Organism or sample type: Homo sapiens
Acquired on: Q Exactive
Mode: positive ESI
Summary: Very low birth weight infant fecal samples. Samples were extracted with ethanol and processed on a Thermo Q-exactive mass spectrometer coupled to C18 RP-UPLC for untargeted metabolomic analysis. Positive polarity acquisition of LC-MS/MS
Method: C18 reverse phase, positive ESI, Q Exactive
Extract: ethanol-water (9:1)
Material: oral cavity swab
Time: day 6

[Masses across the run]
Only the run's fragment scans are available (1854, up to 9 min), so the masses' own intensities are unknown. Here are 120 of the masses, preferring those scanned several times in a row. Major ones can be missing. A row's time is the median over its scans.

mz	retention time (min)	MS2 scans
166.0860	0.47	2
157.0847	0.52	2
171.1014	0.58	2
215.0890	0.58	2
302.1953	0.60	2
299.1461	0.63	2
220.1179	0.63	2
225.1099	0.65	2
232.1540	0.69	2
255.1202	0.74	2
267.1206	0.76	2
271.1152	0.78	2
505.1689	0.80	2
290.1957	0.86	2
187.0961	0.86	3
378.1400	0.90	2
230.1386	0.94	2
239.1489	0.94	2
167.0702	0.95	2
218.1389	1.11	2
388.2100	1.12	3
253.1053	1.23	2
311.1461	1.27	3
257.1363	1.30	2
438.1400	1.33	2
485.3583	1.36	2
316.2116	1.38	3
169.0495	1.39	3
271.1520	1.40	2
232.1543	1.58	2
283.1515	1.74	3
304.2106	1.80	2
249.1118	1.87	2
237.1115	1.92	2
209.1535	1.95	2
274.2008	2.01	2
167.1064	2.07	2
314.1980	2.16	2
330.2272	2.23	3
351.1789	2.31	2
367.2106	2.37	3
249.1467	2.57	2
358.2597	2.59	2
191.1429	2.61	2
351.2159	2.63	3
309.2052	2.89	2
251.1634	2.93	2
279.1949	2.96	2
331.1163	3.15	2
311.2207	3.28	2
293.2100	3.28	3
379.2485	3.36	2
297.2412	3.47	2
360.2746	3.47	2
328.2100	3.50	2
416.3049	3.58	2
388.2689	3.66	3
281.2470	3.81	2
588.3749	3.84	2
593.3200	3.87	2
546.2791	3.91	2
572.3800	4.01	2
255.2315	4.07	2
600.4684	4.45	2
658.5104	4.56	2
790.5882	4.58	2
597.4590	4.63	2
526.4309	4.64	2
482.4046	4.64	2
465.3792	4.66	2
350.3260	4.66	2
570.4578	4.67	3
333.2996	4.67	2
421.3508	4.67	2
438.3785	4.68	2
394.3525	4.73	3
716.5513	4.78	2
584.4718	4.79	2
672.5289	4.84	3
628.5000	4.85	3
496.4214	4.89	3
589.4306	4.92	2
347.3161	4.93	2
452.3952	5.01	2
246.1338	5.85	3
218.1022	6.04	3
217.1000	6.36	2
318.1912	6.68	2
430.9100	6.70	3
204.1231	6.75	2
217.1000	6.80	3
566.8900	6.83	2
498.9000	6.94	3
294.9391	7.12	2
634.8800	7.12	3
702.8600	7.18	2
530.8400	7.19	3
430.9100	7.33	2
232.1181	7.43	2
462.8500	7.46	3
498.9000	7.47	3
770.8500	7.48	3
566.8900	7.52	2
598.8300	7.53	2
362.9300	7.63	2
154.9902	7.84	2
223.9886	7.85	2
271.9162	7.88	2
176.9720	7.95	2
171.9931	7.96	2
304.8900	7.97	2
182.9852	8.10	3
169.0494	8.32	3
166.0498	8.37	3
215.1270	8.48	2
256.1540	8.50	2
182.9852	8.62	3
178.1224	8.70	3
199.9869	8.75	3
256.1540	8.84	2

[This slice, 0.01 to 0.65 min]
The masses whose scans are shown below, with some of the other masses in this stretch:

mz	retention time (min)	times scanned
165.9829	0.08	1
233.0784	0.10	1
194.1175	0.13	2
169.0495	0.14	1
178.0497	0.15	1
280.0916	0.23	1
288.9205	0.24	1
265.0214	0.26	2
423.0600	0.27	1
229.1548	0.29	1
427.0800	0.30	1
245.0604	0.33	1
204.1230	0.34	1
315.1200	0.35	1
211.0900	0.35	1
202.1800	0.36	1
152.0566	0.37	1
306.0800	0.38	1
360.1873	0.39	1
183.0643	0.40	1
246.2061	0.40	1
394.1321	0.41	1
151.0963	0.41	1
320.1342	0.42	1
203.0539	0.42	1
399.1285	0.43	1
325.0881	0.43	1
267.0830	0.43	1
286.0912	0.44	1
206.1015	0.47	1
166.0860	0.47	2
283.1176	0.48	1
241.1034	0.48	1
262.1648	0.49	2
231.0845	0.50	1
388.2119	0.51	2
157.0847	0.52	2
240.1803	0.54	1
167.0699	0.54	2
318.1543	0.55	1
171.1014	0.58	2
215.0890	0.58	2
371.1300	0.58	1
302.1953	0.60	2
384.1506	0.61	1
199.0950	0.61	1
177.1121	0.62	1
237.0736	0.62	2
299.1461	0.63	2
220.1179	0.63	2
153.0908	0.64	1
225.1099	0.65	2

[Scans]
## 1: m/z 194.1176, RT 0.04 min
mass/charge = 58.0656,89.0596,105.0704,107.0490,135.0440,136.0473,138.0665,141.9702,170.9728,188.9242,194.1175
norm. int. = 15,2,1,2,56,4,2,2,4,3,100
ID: Tentatively (4-carboxyphenyl)methyl-trimethylazanium, C[N+](C)(C)Cc1ccc(C(=O)O)cc1 or a related isomer (C11H16NO2, [M]+). Estimated probability 0.52.
Assigned peaks: 58.0656 C3H8N+; 135.0440 C8H7O2+; 194.1175 C11H16NO2+ precursor
Chance of each structure for C11H16NO2 [M]+: 39% (4-carboxyphenyl)methyl-trimethylazanium, C[N+](C)(C)Cc1ccc(C(=O)O)cc1; 6% (3-carboxyphenyl)methyl-trimethylazanium, C[N+](C)(C)Cc1cccc(C(=O)O)c1; 55% other

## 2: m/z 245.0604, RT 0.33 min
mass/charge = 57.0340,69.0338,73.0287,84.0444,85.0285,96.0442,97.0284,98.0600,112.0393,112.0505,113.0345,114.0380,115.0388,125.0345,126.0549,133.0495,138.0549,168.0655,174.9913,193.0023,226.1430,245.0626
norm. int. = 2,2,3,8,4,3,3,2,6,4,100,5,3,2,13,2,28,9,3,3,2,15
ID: By mass alone: 113.0345 C4H5N2O2+, 112.0393 C5H6NO2+, 84.0444 C4H6NO+. No confident formula. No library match.

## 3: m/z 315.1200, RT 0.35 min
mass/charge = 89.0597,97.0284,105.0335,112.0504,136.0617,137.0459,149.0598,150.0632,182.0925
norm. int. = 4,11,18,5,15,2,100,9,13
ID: No confident formula. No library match.

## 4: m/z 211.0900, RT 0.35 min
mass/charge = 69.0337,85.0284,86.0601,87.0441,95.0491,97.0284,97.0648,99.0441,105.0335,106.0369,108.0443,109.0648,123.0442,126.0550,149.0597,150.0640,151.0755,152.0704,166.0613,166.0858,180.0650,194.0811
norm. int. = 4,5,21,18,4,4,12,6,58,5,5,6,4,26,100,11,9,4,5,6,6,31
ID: By mass alone: 86.0601 C4H8NO+. No confident formula. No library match.

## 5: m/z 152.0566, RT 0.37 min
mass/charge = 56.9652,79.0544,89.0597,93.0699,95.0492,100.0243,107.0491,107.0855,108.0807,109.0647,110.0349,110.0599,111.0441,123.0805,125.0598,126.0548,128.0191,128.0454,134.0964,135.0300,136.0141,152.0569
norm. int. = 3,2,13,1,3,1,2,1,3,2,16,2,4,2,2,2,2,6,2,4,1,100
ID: Ion formula C5H6N5O+; adduct and structure open.

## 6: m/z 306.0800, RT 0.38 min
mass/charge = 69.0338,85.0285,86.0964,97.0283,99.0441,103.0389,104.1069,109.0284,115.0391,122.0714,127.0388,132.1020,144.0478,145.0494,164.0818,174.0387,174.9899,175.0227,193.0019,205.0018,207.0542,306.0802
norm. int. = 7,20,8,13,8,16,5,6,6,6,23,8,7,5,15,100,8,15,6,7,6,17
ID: Ion formula probably C10H13N5NaO5+. Estimated probability 0.69.
Assigned peaks: 69.0338 C4H5O+; 85.0285 C4H5O2+; 97.0283 C5H5O2+; 99.0441 C5H7O2+; 103.0389 C4H7O3+; 109.0284 C6H5O2+; 115.0391 C5H7O3+; 122.0714 C6H8N3+; 127.0388 C6H7O3+; 164.0818 C8H10N3O+; 174.0387 C5H5N5NaO+; 175.0227 C5H4N4NaO2+; 306.0802 C10H13N5NaO5+ precursor
Chance of each structure for C10H13N5O5 [M+Na]+: 34% Guanosine, Nc1nc2c(ncn2C2OC(CO)C(O)C2O)c(=O)[nH]1; 66% other

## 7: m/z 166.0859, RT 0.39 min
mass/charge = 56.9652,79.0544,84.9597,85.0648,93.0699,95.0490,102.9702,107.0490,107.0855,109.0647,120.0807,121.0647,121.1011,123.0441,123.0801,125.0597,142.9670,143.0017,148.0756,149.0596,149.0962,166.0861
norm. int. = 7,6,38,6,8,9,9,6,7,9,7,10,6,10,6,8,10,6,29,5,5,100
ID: Ion formula C9H12NO2+; adduct and structure open. Estimated probability 0.99.
Assigned peaks: 79.0544 C6H7+; 85.0648 C5H9O+; 93.0699 C7H9+; 95.0490 C6H7O+; 107.0490 C7H7O+; 107.0855 C8H11+; 109.0647 C7H9O+; 120.0807 C8H10N+; 121.0647 C8H9O+; 123.0441 C7H7O2+; 125.0597 C7H9O2+; 148.0756 C9H10NO+; 149.0596 C9H9O2+; 166.0861 C9H12NO2+ precursor

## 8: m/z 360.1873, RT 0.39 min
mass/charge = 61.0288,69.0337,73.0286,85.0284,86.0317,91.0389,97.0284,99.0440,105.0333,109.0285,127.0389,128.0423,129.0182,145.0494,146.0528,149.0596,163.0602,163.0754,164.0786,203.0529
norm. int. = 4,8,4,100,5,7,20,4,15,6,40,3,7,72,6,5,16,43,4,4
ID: Ion formula probably C13H30NO10+. A better scan would help confirm this. Estimated probability 0.79.
Assigned peaks: 61.0288 C2H5O2+; 69.0337 C4H5O+; 73.0286 C3H5O2+; 85.0284 C4H5O2+; 91.0389 C3H7O3+; 97.0284 C5H5O2+; 105.0333 C7H5O+; 109.0285 C6H5O2+; 127.0389 C6H7O3+; 129.0182 C5H5O4+; 145.0494 C6H9O4+; 149.0596 C9H9O2+; 163.0602 C6H11O5+; 163.0754 C10H11O2+

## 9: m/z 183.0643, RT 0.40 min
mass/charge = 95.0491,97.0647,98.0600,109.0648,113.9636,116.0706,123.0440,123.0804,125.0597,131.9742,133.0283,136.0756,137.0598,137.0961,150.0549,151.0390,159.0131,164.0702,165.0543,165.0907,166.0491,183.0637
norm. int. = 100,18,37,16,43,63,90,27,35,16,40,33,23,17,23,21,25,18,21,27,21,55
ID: Ion formula C9H11O4+; adduct and structure open. A better scan would help confirm this. Estimated probability 0.97.
Assigned peaks: 95.0491 C6H7O+; 97.0647 C6H9O+; 109.0648 C7H9O+; 123.0440 C7H7O2+; 125.0597 C7H9O2+; 133.0283 C8H5O2+; 137.0598 C8H9O2+; 151.0390 C8H7O3+; 165.0543 C9H9O3+; 183.0637 C9H11O4+ precursor
Chance of each structure for C9H10O4 [M+H]+: 23% Syringaldehyde, COc1cc(C=O)cc(OC)c1O; 77% other

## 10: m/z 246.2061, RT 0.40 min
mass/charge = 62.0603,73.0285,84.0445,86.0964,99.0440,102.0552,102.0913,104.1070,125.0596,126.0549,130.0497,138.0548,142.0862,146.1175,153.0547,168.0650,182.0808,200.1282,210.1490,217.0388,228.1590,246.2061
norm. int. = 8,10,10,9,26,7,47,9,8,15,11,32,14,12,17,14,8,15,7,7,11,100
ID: Ion formula probably C13H28NO3+. Estimated probability 0.60.
Assigned peaks: 62.0603 C2H8NO+; 73.0285 C3H5O2+; 84.0445 C4H6NO+; 86.0964 C5H12N+; 99.0440 C5H7O2+; 102.0552 C4H8NO2+; 102.0913 C5H12NO+; 104.1070 C5H14NO+; 125.0596 C7H9O2+; 146.1175 C7H16NO2+; 246.2061 C13H28NO3+ precursor

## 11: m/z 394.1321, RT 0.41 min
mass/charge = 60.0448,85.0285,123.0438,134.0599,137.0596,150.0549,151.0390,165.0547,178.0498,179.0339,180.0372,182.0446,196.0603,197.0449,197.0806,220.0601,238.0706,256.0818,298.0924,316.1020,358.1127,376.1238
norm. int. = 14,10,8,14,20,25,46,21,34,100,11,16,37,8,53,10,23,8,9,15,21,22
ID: Tentatively CC(=O)NC1C(O)CC(O)(C(=O)O)OC1C(OC(C)=O)C(O)COC(C)=O or a related isomer (C15H23NO11, [M+H]+). Estimated probability 0.51.
Assigned peaks: 60.0448 C2H6NO+; 85.0285 C4H5O2+; 123.0438 C7H7O2+; 134.0599 C8H8NO+; 137.0596 C8H9O2+; 150.0549 C8H8NO2+; 151.0390 C8H7O3+; 165.0547 C9H9O3+; 178.0498 C9H8NO3+; 179.0339 C9H7O4+; 182.0446 C8H8NO4+; 196.0603 C9H10NO4+; 197.0449 C9H9O5+; 197.0806 C10H13O4+; 256.0818 C11H14NO6+; 298.0924 C13H16NO7+; 316.1020 C13H18NO8+; 358.1127 C15H20NO9+; 376.1238 C15H22NO10+
Chance of each structure for C15H23NO11 [M+H]+: 37% CC(=O)NC1C(O)CC(O)(C(=O)O)OC1C(OC(C)=O)C(O)COC(C)=O; 14% CC(=O)NC1C(O)CC(O)(C(=O)O)OC1C(O)C(COC(C)=O)OC(C)=O; 6% CC(=O)NC(C(O)CC(=O)C(=O)O)C(O)C(OC(C)=O)C(O)COC(C)=O; 4% CC(=O)NC(C(O)CC(=O)C(=O)O)C(O)C(O)C(COC(C)=O)OC(C)=O; 39% other

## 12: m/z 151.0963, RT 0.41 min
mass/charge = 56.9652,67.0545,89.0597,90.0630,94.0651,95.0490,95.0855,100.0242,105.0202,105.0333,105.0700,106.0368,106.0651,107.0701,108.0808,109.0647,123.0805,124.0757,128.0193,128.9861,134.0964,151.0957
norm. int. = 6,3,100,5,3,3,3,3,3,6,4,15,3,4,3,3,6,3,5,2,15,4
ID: Ion C6H15O4+, likely [M+H]+ of C6H14O4; structure open. A better scan would help confirm this. Estimated probability 0.87.
Assigned peaks: 89.0597 C4H9O2+; 151.0957 C6H15O4+ precursor
Chance of each structure for C6H14O4 [M+H]+: 42% Triethylene glycol, OCCOCCOCCO; 58% other

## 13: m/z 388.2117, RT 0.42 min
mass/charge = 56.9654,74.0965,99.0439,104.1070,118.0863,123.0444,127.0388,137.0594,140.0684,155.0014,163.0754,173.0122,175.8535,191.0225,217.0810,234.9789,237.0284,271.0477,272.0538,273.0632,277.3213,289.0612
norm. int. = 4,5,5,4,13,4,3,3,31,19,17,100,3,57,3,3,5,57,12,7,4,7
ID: Ion formula probably C22H30NO5+. A better scan would help confirm this.

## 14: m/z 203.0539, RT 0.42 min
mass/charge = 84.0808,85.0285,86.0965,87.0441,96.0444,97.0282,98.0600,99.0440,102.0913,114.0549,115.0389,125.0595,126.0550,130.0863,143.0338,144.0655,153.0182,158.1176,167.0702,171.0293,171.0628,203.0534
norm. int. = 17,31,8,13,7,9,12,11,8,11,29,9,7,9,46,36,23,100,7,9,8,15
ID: Neutral losses: C2H4O2 to 143.0338. By mass alone: 115.0389 C5H7O3+, 87.0441 C4H7O2+, 85.0285 C4H5O2+. No confident formula. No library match.

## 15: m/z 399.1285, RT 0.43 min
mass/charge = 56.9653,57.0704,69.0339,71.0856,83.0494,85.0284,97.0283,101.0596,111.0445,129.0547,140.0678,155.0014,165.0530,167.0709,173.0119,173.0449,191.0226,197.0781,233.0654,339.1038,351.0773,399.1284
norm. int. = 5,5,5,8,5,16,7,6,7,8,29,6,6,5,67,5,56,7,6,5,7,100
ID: Ion formula probably C16H24NaO10+. A better scan would help confirm this. Much of the strong signal is not assigned to this ion.

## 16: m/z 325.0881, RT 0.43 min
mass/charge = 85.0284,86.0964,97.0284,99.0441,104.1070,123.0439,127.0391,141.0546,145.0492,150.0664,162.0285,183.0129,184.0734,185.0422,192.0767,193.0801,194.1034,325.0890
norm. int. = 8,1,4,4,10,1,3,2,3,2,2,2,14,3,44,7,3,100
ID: By mass alone: 127.0391 C6H7O3+, 104.1070 C5H14NO+, 85.0284 C4H5O2+. Possible markers: 104.1070 (choline). No confident formula. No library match.

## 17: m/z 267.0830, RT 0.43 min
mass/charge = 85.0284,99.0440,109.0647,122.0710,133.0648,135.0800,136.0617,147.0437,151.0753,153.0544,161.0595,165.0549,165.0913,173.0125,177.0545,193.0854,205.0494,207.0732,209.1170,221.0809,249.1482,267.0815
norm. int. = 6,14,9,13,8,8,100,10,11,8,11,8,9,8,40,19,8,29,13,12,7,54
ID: By mass alone: 85.0284 C4H5O2+. No confident formula. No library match.

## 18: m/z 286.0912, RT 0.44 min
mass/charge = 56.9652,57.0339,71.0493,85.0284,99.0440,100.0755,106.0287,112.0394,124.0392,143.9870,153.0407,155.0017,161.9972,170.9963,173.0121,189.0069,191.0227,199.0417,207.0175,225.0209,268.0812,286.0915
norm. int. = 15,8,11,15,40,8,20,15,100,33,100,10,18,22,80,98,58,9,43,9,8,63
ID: Ion formula C12H16NO7+; adduct and structure open. A better scan would help confirm this.

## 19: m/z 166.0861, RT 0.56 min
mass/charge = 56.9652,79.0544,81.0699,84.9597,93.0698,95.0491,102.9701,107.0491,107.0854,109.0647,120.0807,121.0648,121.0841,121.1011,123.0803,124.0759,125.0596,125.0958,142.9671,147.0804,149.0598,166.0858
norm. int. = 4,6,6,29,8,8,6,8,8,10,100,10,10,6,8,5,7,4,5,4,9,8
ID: [M+H]+ of C9H11NO2, probably Phenylalanine, NC(Cc1ccccc1)C(=O)O. Estimated probability 0.79.
Assigned peaks: 79.0544 C6H7+; 81.0699 C6H9+; 93.0698 C7H9+; 95.0491 C6H7O+; 107.0491 C7H7O+; 107.0854 C8H11+; 109.0647 C7H9O+; 120.0807 C8H10N+ phenylalanine immonium; 121.0648 C8H9O+; 124.0759 C7H10NO+; 125.0596 C7H9O2+; 149.0598 C9H9O2+; 166.0858 C9H12NO2+ precursor
Chance of each structure for C9H11NO2 [M+H]+: 79% Phenylalanine, NC(Cc1ccccc1)C(=O)O; 21% other

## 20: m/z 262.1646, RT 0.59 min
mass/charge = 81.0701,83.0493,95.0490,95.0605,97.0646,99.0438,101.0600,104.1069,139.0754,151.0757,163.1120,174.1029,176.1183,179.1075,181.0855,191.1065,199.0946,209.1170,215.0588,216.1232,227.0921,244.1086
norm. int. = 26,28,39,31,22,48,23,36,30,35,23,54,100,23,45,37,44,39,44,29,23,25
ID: Ion formula C12H24NO5+; adduct and structure open. A better scan would help confirm this. Estimated probability 0.96.
Assigned peaks: 81.0701 C6H9+; 83.0493 C5H7O+; 95.0490 C6H7O+; 97.0646 C6H9O+; 99.0438 C5H7O2+; 101.0600 C5H9O2+; 139.0754 C8H11O2+; 151.0757 C9H11O2+; 163.1120 C11H15O+; 174.1029 C12H14O+•; 179.1075 C11H15O2+; 181.0855 C10H13O3+; 191.1065 C12H15O2+; 209.1170 C12H17O3+; 216.1232 C10H18NO4+

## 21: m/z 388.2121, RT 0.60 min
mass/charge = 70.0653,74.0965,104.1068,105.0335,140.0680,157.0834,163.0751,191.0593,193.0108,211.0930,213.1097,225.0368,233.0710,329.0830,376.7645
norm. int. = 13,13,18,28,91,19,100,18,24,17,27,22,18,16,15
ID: Ion formula probably C22H30NO5+. A better scan would help confirm this.

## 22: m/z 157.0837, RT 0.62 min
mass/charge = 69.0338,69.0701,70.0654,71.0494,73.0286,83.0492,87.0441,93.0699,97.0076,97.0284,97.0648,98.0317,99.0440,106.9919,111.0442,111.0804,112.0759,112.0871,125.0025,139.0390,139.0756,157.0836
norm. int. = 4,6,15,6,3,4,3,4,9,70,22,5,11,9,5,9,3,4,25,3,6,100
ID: By mass alone: 111.0442 C6H7O2+. No confident formula. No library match.

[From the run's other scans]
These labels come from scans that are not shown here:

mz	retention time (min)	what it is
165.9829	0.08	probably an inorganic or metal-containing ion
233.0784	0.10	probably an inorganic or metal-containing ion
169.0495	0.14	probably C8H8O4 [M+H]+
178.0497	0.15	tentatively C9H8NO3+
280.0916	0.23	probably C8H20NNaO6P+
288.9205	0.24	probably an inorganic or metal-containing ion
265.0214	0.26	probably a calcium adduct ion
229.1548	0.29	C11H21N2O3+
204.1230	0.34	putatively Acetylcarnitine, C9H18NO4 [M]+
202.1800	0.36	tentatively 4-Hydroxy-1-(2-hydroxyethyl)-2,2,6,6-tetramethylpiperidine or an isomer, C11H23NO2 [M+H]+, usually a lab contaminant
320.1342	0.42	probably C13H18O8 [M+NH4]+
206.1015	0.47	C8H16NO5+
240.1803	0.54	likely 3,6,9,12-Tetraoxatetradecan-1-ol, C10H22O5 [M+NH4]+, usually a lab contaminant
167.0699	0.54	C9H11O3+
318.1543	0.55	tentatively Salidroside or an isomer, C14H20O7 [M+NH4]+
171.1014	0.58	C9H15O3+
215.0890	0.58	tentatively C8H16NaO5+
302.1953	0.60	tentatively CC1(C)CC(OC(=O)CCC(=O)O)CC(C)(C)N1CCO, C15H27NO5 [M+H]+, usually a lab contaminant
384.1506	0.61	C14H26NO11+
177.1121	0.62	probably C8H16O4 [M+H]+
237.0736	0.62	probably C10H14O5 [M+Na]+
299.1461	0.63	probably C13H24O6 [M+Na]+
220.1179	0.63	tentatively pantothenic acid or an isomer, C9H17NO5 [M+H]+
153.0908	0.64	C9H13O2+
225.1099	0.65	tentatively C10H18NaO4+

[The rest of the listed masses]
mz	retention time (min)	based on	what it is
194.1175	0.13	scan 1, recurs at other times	tentatively (4-carboxyphenyl)methyl-trimethylazanium or an isomer, C11H16NO2 [M]+, usually a lab contaminant (perhaps background, or a peak's tail)
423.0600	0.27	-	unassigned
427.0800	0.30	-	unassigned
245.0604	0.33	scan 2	unassigned
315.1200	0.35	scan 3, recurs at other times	unassigned (perhaps background, or a peak's tail)
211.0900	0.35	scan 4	unassigned
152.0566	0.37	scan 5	probably C5H6N5O+
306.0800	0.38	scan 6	tentatively C10H13N5NaO5+
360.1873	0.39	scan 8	tentatively C13H30NO10+
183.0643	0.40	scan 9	probably C9H11O4+
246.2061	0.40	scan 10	tentatively C13H28NO3+
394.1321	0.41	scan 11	tentatively CC(=O)NC1C(O)CC(O)(C(=O)O)OC1C(OC(C)=O)C(O)COC(C)=O or an isomer, C15H23NO11 [M+H]+
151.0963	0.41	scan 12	probably C6H14O4 [M+H]+
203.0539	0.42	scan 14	unassigned
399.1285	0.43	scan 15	tentatively C16H24NaO10+ (the spectrum may be mixed)
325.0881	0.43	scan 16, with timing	probably [M+Na]+ of the molecule that gives 320.1342 (C13H18O8)
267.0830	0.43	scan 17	unassigned
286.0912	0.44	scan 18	probably C12H16NO7+
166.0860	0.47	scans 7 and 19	likely Phenylalanine, C9H11NO2 [M+H]+
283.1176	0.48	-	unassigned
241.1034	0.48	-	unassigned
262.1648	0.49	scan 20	probably C12H24NO5+
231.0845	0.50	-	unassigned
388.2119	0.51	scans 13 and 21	tentatively C22H30NO5+
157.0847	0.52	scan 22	unassigned
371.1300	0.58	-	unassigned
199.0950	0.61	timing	probably [M+Na]+ of the molecule that gives 177.1121 (C8H16O4)

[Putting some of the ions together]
- At 0.42 min, 2 masses probably come from one molecule, C13H18O8: 320.1342 [M+NH4]+ and 325.0881 [M+Na]+.
- At 0.62 min, 2 masses probably come from one molecule, C8H16O4: 177.1121 [M+H]+ and 199.0950 [M+Na]+.